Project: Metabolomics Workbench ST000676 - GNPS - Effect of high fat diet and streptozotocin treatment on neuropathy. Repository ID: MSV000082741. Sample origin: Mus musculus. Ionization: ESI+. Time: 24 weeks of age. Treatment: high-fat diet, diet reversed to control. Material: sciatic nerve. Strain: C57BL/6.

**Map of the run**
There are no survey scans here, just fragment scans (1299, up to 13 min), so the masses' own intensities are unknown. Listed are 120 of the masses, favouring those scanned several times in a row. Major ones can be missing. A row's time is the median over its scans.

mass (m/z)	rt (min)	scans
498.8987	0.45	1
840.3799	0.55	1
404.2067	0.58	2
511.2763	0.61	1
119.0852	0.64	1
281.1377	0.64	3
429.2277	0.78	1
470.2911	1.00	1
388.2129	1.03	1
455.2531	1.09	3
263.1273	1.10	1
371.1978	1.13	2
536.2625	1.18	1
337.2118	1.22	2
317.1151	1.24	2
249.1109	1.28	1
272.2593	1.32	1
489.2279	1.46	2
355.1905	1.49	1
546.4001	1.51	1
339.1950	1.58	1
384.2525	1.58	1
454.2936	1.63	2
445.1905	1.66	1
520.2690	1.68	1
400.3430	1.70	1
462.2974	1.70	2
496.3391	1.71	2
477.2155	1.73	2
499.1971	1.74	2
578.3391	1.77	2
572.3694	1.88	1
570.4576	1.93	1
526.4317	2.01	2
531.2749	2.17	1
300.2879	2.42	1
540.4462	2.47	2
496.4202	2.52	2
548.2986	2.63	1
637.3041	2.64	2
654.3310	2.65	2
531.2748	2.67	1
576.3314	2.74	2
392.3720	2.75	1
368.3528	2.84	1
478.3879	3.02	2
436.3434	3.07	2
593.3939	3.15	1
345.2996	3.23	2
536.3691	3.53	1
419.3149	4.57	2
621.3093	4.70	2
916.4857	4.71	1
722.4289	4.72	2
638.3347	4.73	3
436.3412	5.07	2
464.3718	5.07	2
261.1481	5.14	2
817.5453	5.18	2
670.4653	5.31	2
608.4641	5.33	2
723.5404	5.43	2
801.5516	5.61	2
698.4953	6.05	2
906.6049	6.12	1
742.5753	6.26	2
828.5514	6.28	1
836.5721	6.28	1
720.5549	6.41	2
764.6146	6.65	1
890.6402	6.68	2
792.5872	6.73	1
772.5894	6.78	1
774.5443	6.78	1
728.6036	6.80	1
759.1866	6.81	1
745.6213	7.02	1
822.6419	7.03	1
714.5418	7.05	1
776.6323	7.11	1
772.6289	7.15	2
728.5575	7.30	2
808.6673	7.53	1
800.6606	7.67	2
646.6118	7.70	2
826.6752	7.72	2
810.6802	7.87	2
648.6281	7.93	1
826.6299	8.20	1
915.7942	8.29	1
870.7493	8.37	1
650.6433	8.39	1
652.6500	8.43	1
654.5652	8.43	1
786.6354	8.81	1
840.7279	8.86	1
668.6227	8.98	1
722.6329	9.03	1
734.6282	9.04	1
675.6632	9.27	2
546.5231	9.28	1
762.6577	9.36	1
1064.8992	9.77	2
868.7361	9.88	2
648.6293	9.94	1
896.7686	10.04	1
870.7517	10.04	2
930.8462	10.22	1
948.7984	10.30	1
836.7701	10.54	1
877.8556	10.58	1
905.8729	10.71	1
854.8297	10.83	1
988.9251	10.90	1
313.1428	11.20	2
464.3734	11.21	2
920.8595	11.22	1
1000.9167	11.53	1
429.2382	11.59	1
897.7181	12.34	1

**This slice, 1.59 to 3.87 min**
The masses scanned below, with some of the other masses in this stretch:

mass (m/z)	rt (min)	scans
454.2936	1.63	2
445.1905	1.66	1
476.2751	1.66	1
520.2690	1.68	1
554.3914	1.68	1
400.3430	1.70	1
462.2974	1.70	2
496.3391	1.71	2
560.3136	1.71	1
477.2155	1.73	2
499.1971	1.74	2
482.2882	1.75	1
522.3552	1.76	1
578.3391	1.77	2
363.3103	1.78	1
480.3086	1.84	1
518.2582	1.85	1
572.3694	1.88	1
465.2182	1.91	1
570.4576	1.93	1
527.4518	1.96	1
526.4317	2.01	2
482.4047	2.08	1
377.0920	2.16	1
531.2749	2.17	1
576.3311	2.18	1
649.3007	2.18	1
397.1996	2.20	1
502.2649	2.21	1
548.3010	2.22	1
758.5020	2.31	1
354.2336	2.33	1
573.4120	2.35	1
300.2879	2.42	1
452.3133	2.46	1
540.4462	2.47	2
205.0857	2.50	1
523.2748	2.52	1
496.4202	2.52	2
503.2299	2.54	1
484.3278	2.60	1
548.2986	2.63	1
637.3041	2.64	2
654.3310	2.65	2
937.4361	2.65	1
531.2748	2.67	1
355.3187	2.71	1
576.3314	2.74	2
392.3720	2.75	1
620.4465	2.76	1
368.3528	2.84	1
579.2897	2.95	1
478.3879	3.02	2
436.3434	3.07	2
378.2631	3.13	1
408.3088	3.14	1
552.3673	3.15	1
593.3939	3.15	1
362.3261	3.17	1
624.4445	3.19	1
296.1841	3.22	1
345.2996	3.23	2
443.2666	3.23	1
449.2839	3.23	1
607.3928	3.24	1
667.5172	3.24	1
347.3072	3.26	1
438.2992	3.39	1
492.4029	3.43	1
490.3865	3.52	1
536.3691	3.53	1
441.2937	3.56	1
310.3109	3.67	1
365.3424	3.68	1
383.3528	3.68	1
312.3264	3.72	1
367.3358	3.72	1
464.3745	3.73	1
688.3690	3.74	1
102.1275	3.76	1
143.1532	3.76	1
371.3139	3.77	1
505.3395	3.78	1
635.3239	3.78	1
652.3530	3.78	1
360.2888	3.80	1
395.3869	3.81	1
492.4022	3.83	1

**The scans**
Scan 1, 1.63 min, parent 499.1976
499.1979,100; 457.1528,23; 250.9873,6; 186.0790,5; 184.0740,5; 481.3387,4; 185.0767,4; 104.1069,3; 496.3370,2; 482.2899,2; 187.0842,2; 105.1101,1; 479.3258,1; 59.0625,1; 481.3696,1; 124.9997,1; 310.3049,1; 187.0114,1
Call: Precursor loses C3H6 to 457.1528. Ion formula probably C22H38NaO7P2+. This ion alone may not settle the call. Confidence 0.73.

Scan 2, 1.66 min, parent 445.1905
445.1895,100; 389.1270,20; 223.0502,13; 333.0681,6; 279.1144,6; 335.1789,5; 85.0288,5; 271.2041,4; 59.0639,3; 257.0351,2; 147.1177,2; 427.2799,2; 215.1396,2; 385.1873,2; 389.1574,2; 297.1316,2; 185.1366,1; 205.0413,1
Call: Precursor loses C4H8 to 389.1270. Small ions: 85.0288 C4H5O2+.

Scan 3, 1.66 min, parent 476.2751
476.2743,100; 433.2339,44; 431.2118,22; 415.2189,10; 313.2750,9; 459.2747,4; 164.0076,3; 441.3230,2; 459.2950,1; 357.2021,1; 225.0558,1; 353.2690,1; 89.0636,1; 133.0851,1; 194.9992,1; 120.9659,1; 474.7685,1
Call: Fragment formulas: 433.2339 C19H39NaO7P+, 415.2189 C19H37NaO6P+. A weak lead: LPE 16:0, C21H44NO7P, [M+Na]+. Confidence 0.66.

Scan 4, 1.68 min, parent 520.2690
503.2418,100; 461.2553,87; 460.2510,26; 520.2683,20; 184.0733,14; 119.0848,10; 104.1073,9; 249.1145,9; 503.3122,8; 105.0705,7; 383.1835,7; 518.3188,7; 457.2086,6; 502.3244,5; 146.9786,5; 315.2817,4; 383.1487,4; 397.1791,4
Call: Precursor loses NH3 to 503.2418. Fragments: 503.2418 C31H35O6+, 383.1835 C23H27O5+, 119.0848 C9H11+, 105.0705 C8H9+. Ion formula probably C31H38NO6+. Confidence 0.58.

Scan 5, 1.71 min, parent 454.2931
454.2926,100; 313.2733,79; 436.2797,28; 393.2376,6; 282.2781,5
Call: Elutes with scan 3, and together they fit one molecule, C21H44NO7P, as [M+Na]+ there and [M+H]+ here. Assigned ions: 436.2797 C21H43NO6P+, 393.2376 C19H38O6P+, 313.2733 C19H37O3+, 282.2781 C18H36NO+. Fragments are those of a lysophosphatidylethanolamine. Mass fits LPE 16:0, C21H44NO7P, as [M+H]+.

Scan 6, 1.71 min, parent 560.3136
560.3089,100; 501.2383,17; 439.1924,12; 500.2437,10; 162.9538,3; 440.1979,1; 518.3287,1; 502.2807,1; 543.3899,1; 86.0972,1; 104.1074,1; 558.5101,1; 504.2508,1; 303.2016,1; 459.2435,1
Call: Precursor loses C3H9N to 501.2383. Ion formula probably C26H52KNO7P+. A better scan would help confirm this.

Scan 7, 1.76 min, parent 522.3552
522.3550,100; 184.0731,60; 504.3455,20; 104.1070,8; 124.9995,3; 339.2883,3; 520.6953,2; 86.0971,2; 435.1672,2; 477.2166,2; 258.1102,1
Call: Fragment formulas: 504.3455 C26H51NO6P+, 184.0731 C5H15NO4P+, 104.1070 C5H14NO+. [M+H]+ of LPC 18:1, C26H52NO7P (rule-based lipid annotation). Double-bond position and branching are not determined.

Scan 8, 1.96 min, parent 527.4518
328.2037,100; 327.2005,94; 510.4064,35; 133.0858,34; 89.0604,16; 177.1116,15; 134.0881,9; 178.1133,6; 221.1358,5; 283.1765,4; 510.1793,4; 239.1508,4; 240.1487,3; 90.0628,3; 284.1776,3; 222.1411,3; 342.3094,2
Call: Small ions: 133.0858 C6H13O3+, 89.0604 C4H9O2+. Commonly read as 133.0858 (polyethylene glycol unit), 89.0604 (polyethylene glycol unit), though other structures fit.

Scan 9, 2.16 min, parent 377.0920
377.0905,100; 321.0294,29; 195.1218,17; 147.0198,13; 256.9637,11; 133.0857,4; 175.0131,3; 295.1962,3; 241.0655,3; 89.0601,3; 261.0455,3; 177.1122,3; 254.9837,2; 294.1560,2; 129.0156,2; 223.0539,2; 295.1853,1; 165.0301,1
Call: Probably not a sample metabolite as such: iron adduct ion, FeC17H23NO5+. A better scan would help confirm this. Confidence 0.68.

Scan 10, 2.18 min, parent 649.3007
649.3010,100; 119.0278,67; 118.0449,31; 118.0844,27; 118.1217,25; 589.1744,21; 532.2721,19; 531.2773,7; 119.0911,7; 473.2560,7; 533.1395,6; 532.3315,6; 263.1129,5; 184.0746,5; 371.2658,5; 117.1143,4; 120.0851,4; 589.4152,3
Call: Small ions: 118.1217 C6H16NO+, 117.1143 C4H13N4+.

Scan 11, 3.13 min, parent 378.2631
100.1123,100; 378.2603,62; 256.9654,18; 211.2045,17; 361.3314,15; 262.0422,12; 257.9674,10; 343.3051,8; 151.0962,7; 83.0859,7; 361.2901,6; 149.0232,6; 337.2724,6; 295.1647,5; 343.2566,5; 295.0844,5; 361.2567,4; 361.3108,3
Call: Ranked ion formulas (unconfirmed): C22H36NO4+, score 0.51. Under C22H36NO4+: fragments: 211.2045 C14H27O+, 151.0962 C6H15O4+, 83.0859 C6H11+.

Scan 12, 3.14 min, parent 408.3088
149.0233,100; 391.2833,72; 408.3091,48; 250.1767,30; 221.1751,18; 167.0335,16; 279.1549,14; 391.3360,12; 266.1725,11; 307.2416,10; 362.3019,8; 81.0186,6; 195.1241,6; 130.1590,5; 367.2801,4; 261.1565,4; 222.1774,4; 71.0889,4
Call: Precursor loses NH3 to 391.2833. Fragment formulas: 391.2833 C24H39O4+, 307.2416 C23H31+, 221.1751 C11H25O4+, 167.0335 C8H7O4+, 149.0233 C8H5O3+. C24H42NO4+; most likely C24H38O4 as [M+NH4]+. No structure assigned. Confidence 0.85. Likely class: Benzene and substituted derivatives.

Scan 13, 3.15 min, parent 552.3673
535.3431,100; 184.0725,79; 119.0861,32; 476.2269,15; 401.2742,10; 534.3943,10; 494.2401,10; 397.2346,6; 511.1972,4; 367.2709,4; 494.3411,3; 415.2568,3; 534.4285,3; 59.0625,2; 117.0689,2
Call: Precursor loses NH3 to 535.3431. Ranked ion formulas (unconfirmed): C34H50NO5+, score 0.66. Top candidate: [M+NH4]+ of C34H46O5. Under C34H50NO5+: peaks explained: 535.3431 C34H47O5+, 119.0861 C9H11+.

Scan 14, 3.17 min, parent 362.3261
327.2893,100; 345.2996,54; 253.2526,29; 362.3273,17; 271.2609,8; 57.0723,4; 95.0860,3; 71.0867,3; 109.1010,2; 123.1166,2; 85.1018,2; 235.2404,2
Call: Precursor loses NH3 to 345.2996, H2O + NH3 to 327.2893. Peaks explained: 345.2996 C20H41O4+, 327.2893 C20H39O3+, 253.2526 C17H33O+. Likely the lipid MG 17:0 (C20H40O4, [M+NH4]+). Confidence 0.83.

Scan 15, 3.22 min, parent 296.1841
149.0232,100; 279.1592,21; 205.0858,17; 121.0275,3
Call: Tentatively Dibutyl phthalate, CCCCOC(=O)c1ccccc1C(=O)OCCCC or a related isomer (C16H22O4, [M+NH4]+). Confidence 0.53. Likely class: Benzene and substituted derivatives.

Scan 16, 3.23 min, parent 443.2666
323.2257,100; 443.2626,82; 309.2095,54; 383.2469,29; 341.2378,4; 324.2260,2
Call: Precursor loses C2H4O2 to 383.2469. Ranked ion formulas (unconfirmed): C21H39N4O4S+, score 0.14.

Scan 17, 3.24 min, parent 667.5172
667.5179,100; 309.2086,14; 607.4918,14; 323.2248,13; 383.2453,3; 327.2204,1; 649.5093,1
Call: Ranked ion formulas (unconfirmed): C38H72N2O5P+, score 0.17.

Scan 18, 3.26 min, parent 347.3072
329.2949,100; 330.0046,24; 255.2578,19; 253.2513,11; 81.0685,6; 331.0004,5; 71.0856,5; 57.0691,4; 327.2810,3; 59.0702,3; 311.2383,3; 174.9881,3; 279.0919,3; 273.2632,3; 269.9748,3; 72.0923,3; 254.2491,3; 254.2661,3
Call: Ion formula probably C22H39N2O+. A better scan would help confirm this. Confidence 0.83.

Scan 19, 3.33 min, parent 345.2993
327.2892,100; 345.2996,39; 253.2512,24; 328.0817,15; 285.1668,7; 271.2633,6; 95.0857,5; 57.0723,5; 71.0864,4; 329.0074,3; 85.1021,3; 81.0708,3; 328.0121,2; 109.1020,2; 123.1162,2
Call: Appears at about the same time as scan 14, and the two masses fit one molecule, C20H40O4, as [M+NH4]+ there and [M+H]+ here. Precursor loses H2O to 327.2892. Peaks explained: 327.2892 C20H39O3+, 271.2633 C17H35O2+, 253.2512 C17H33O+, 95.0857 C7H11+. A weak lead: MG 17:0, C20H40O4, [M+H]+. Confidence 0.62.

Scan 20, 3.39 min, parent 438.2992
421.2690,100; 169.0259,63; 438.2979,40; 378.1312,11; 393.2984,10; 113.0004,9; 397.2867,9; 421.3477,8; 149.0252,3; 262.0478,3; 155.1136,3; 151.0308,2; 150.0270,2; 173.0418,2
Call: Ranked ion formulas (unconfirmed): C21H45NO6P+, score 0.21.

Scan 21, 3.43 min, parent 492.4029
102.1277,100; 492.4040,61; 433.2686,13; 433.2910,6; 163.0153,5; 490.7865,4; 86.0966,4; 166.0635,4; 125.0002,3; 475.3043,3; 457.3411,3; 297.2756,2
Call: Ion formula probably C30H54NO4+. A better scan would help confirm this. Confidence 0.74.

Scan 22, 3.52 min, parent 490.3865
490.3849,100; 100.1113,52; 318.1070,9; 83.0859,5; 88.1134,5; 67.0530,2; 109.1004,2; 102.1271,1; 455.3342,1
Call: Peaks explained: 100.1113 C6H14N+, 83.0859 C6H11+. C30H52NO4+; most likely C30H51NO4 as [M+H]+. No structure assigned. Confidence 0.85.

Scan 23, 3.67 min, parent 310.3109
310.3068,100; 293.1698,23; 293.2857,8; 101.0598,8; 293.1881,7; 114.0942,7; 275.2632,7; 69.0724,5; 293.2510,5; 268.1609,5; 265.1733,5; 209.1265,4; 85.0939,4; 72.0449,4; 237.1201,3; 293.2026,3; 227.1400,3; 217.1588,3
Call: Precursor loses NH3 to 293.2857. Small ions: 101.0598 C5H9O2+, 72.0449 C3H6NO+.

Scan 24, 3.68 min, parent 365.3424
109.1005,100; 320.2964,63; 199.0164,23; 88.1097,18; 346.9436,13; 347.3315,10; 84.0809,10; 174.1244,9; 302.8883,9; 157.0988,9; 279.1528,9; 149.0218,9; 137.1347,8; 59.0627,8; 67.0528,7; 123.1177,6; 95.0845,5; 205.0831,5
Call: Precursor loses H2O to 347.3315. Small ions: 109.1005 C8H13+, 95.0845 C7H11+, 84.0809 C5H10N+.

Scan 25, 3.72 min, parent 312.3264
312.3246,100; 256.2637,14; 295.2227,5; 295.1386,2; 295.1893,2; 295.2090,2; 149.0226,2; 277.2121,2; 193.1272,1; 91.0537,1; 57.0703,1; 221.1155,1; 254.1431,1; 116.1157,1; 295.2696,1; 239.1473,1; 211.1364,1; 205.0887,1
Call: Precursor loses C4H8 to 256.2637. Peaks explained: 256.2637 C16H34NO+, 57.0703 C4H9+. C20H42NO+; most likely C20H41NO as [M+H]+. No structure assigned.

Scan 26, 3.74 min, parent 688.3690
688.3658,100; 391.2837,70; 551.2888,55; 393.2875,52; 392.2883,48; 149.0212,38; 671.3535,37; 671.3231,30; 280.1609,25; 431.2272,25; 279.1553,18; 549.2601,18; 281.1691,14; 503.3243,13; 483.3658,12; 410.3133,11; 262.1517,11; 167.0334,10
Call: Unassigned.

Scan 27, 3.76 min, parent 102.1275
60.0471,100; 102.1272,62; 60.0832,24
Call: Ion formula probably C6H16N+.

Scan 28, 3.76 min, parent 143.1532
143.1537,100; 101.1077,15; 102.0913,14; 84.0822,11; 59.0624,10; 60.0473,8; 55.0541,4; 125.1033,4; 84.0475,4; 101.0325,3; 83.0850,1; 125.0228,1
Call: Fragment formulas: 101.1077 C5H13N2+, 83.0850 C6H11+, 55.0541 C4H7+. C8H19N2+; most likely C8H18N2 as [M+H]+. No structure assigned.

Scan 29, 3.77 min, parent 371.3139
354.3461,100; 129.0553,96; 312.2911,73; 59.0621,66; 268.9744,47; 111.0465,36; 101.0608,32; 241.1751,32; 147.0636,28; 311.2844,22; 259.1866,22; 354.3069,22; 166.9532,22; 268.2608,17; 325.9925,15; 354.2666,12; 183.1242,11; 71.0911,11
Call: Small ions: 129.0553 C6H9O3+.

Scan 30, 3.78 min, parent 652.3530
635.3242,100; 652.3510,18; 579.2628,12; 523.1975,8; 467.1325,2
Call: Precursor loses NH3 to 635.3242. Peaks explained: 635.3242 C34H53O7P2+, 579.2628 C30H45O7P2+, 523.1975 C26H37O7P2+. Ion formula probably C34H56NO7P2+. Confidence 0.57.

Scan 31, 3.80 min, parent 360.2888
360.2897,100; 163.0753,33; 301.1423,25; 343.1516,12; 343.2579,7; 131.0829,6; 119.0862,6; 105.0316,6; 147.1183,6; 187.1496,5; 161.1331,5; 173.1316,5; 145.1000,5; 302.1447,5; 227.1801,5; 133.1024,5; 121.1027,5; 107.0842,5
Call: Ion formula probably C23H38NO2+. A better scan would help confirm this.

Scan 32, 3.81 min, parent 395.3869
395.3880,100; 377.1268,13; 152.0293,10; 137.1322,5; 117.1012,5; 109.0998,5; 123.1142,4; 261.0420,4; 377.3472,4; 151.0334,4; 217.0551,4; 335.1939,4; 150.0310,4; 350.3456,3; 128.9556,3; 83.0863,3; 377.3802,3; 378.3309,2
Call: Ion formula probably C26H51O2+. A better scan would help confirm this.

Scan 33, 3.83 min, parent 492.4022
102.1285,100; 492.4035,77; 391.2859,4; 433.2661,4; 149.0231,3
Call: Ion formula probably C30H54NO4+. Confidence 0.81.

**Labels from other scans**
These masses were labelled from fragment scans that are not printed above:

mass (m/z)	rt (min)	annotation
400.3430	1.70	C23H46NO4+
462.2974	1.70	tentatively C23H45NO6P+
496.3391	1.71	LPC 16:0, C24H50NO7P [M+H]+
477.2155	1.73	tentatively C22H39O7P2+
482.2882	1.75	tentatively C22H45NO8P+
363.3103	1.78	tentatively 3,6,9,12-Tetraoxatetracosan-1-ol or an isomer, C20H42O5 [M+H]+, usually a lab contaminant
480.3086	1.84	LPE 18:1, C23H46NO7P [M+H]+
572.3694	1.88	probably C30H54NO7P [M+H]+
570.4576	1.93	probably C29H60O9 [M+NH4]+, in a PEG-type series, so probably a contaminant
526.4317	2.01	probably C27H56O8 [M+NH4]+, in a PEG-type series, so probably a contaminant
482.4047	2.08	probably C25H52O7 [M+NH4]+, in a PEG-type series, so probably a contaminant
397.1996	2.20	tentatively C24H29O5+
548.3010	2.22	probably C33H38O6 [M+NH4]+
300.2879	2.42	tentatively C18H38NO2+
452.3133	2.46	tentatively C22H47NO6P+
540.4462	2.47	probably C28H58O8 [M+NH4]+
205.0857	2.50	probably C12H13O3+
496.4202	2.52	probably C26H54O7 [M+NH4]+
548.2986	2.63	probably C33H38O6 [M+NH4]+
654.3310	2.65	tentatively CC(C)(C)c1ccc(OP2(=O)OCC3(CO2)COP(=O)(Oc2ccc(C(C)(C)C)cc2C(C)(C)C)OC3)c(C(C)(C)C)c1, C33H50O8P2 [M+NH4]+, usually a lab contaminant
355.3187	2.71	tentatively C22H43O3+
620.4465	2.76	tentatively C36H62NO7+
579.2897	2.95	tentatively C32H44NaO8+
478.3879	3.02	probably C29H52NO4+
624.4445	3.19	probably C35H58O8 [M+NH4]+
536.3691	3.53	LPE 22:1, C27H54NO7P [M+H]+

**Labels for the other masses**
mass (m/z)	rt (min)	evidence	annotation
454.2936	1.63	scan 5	LPE 16:0, C21H44NO7P [M+H]+
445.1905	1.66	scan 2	no label
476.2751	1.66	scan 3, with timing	probably [M+Na]+ of the molecule that gives 454.2936 (LPE 16:0)
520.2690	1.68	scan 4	tentatively C31H38NO6+
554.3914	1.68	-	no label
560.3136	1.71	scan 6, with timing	probably [M+K]+ of the molecule that gives 522.3552 (LPC 18:1)
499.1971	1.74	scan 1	tentatively C22H38NaO7P2+
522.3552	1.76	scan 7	LPC 18:1, C26H52NO7P [M+H]+
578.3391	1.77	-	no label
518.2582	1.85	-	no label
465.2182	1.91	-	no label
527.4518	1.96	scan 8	no label
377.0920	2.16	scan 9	probably an iron adduct ion
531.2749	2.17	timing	probably [M+H]+ of the molecule that gives 548.3010 (C33H38O6)
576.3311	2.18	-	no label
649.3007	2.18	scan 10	no label
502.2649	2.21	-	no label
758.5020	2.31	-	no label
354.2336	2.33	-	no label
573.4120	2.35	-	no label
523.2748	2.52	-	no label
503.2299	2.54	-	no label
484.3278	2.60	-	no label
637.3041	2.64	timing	probably [M+H]+ of the molecule that gives 654.3310 (C33H50O8P2), usually a lab contaminant
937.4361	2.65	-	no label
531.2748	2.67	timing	probably [M+H]+ of the molecule that gives 548.2986 (C33H38O6)
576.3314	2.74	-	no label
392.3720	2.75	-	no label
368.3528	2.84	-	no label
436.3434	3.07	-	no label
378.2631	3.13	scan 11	no label
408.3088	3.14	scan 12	probably C24H38O4 [M+NH4]+
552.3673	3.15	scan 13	no label
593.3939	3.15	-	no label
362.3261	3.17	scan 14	likely MG 17:0, C20H40O4 [M+NH4]+
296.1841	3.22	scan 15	tentatively Dibutyl phthalate or an isomer, C16H22O4 [M+NH4]+, usually a lab contaminant
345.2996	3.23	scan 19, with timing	probably [M+H]+ of the molecule that gives 362.3261 (likely MG 17:0)
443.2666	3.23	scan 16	no label
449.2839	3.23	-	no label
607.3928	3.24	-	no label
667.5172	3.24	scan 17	no label
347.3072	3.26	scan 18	tentatively C22H39N2O+
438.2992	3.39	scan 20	no label
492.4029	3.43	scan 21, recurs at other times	tentatively C30H54NO4+ (perhaps background, or a peak's tail)
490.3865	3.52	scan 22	probably C30H51NO4 [M+H]+
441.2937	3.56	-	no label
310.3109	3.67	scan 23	no label
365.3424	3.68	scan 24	no label
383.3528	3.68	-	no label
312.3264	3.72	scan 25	probably C20H41NO [M+H]+
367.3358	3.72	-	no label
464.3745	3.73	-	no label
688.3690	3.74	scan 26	no label
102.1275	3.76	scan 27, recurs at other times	tentatively C6H16N+ (perhaps background, or a peak's tail)
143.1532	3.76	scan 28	probably C8H18N2 [M+H]+
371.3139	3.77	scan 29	no label
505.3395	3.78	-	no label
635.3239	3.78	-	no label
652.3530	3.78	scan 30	tentatively C34H56NO7P2+
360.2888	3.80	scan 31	tentatively C23H38NO2+
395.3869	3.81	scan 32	tentatively C26H51O2+
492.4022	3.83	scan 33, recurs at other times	tentatively C30H54NO4+ (perhaps background, or a peak's tail)

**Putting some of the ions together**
- At 1.63 min, 2 masses probably come from one molecule, LPE 16:0 (C21H44NO7P): 454.2936 [M+H]+ and 476.2751 [M+Na]+.
- At 1.76 min, 2 masses probably come from one molecule, LPC 18:1 (C26H52NO7P): 522.3552 [M+H]+ and 560.3136 [M+K]+.
- At 2.22 min, 2 masses probably come from one molecule, C33H38O6: 548.3010 [M+NH4]+ and 531.2749 [M+H]+.
- At 2.63 min, 2 masses probably come from one molecule, C33H38O6: 548.2986 [M+NH4]+ and 531.2748 [M+H]+.
- At 2.65 min, 2 masses probably come from one molecule, tentatively CC(C)(C)c1ccc(OP2(=O)OCC3(CO2)COP(=O)(Oc2ccc(C(C)(C)C)cc2C(C)(C)C)OC3)c(C(C)(C)C)c1 (C33H50O8P2), usually a lab contaminant: 654.3310 [M+NH4]+ and 637.3041 [M+H]+.
- At 3.17 min, 2 masses probably come from one molecule, likely MG 17:0 (C20H40O4): 362.3261 [M+NH4]+ and 345.2996 [M+H]+.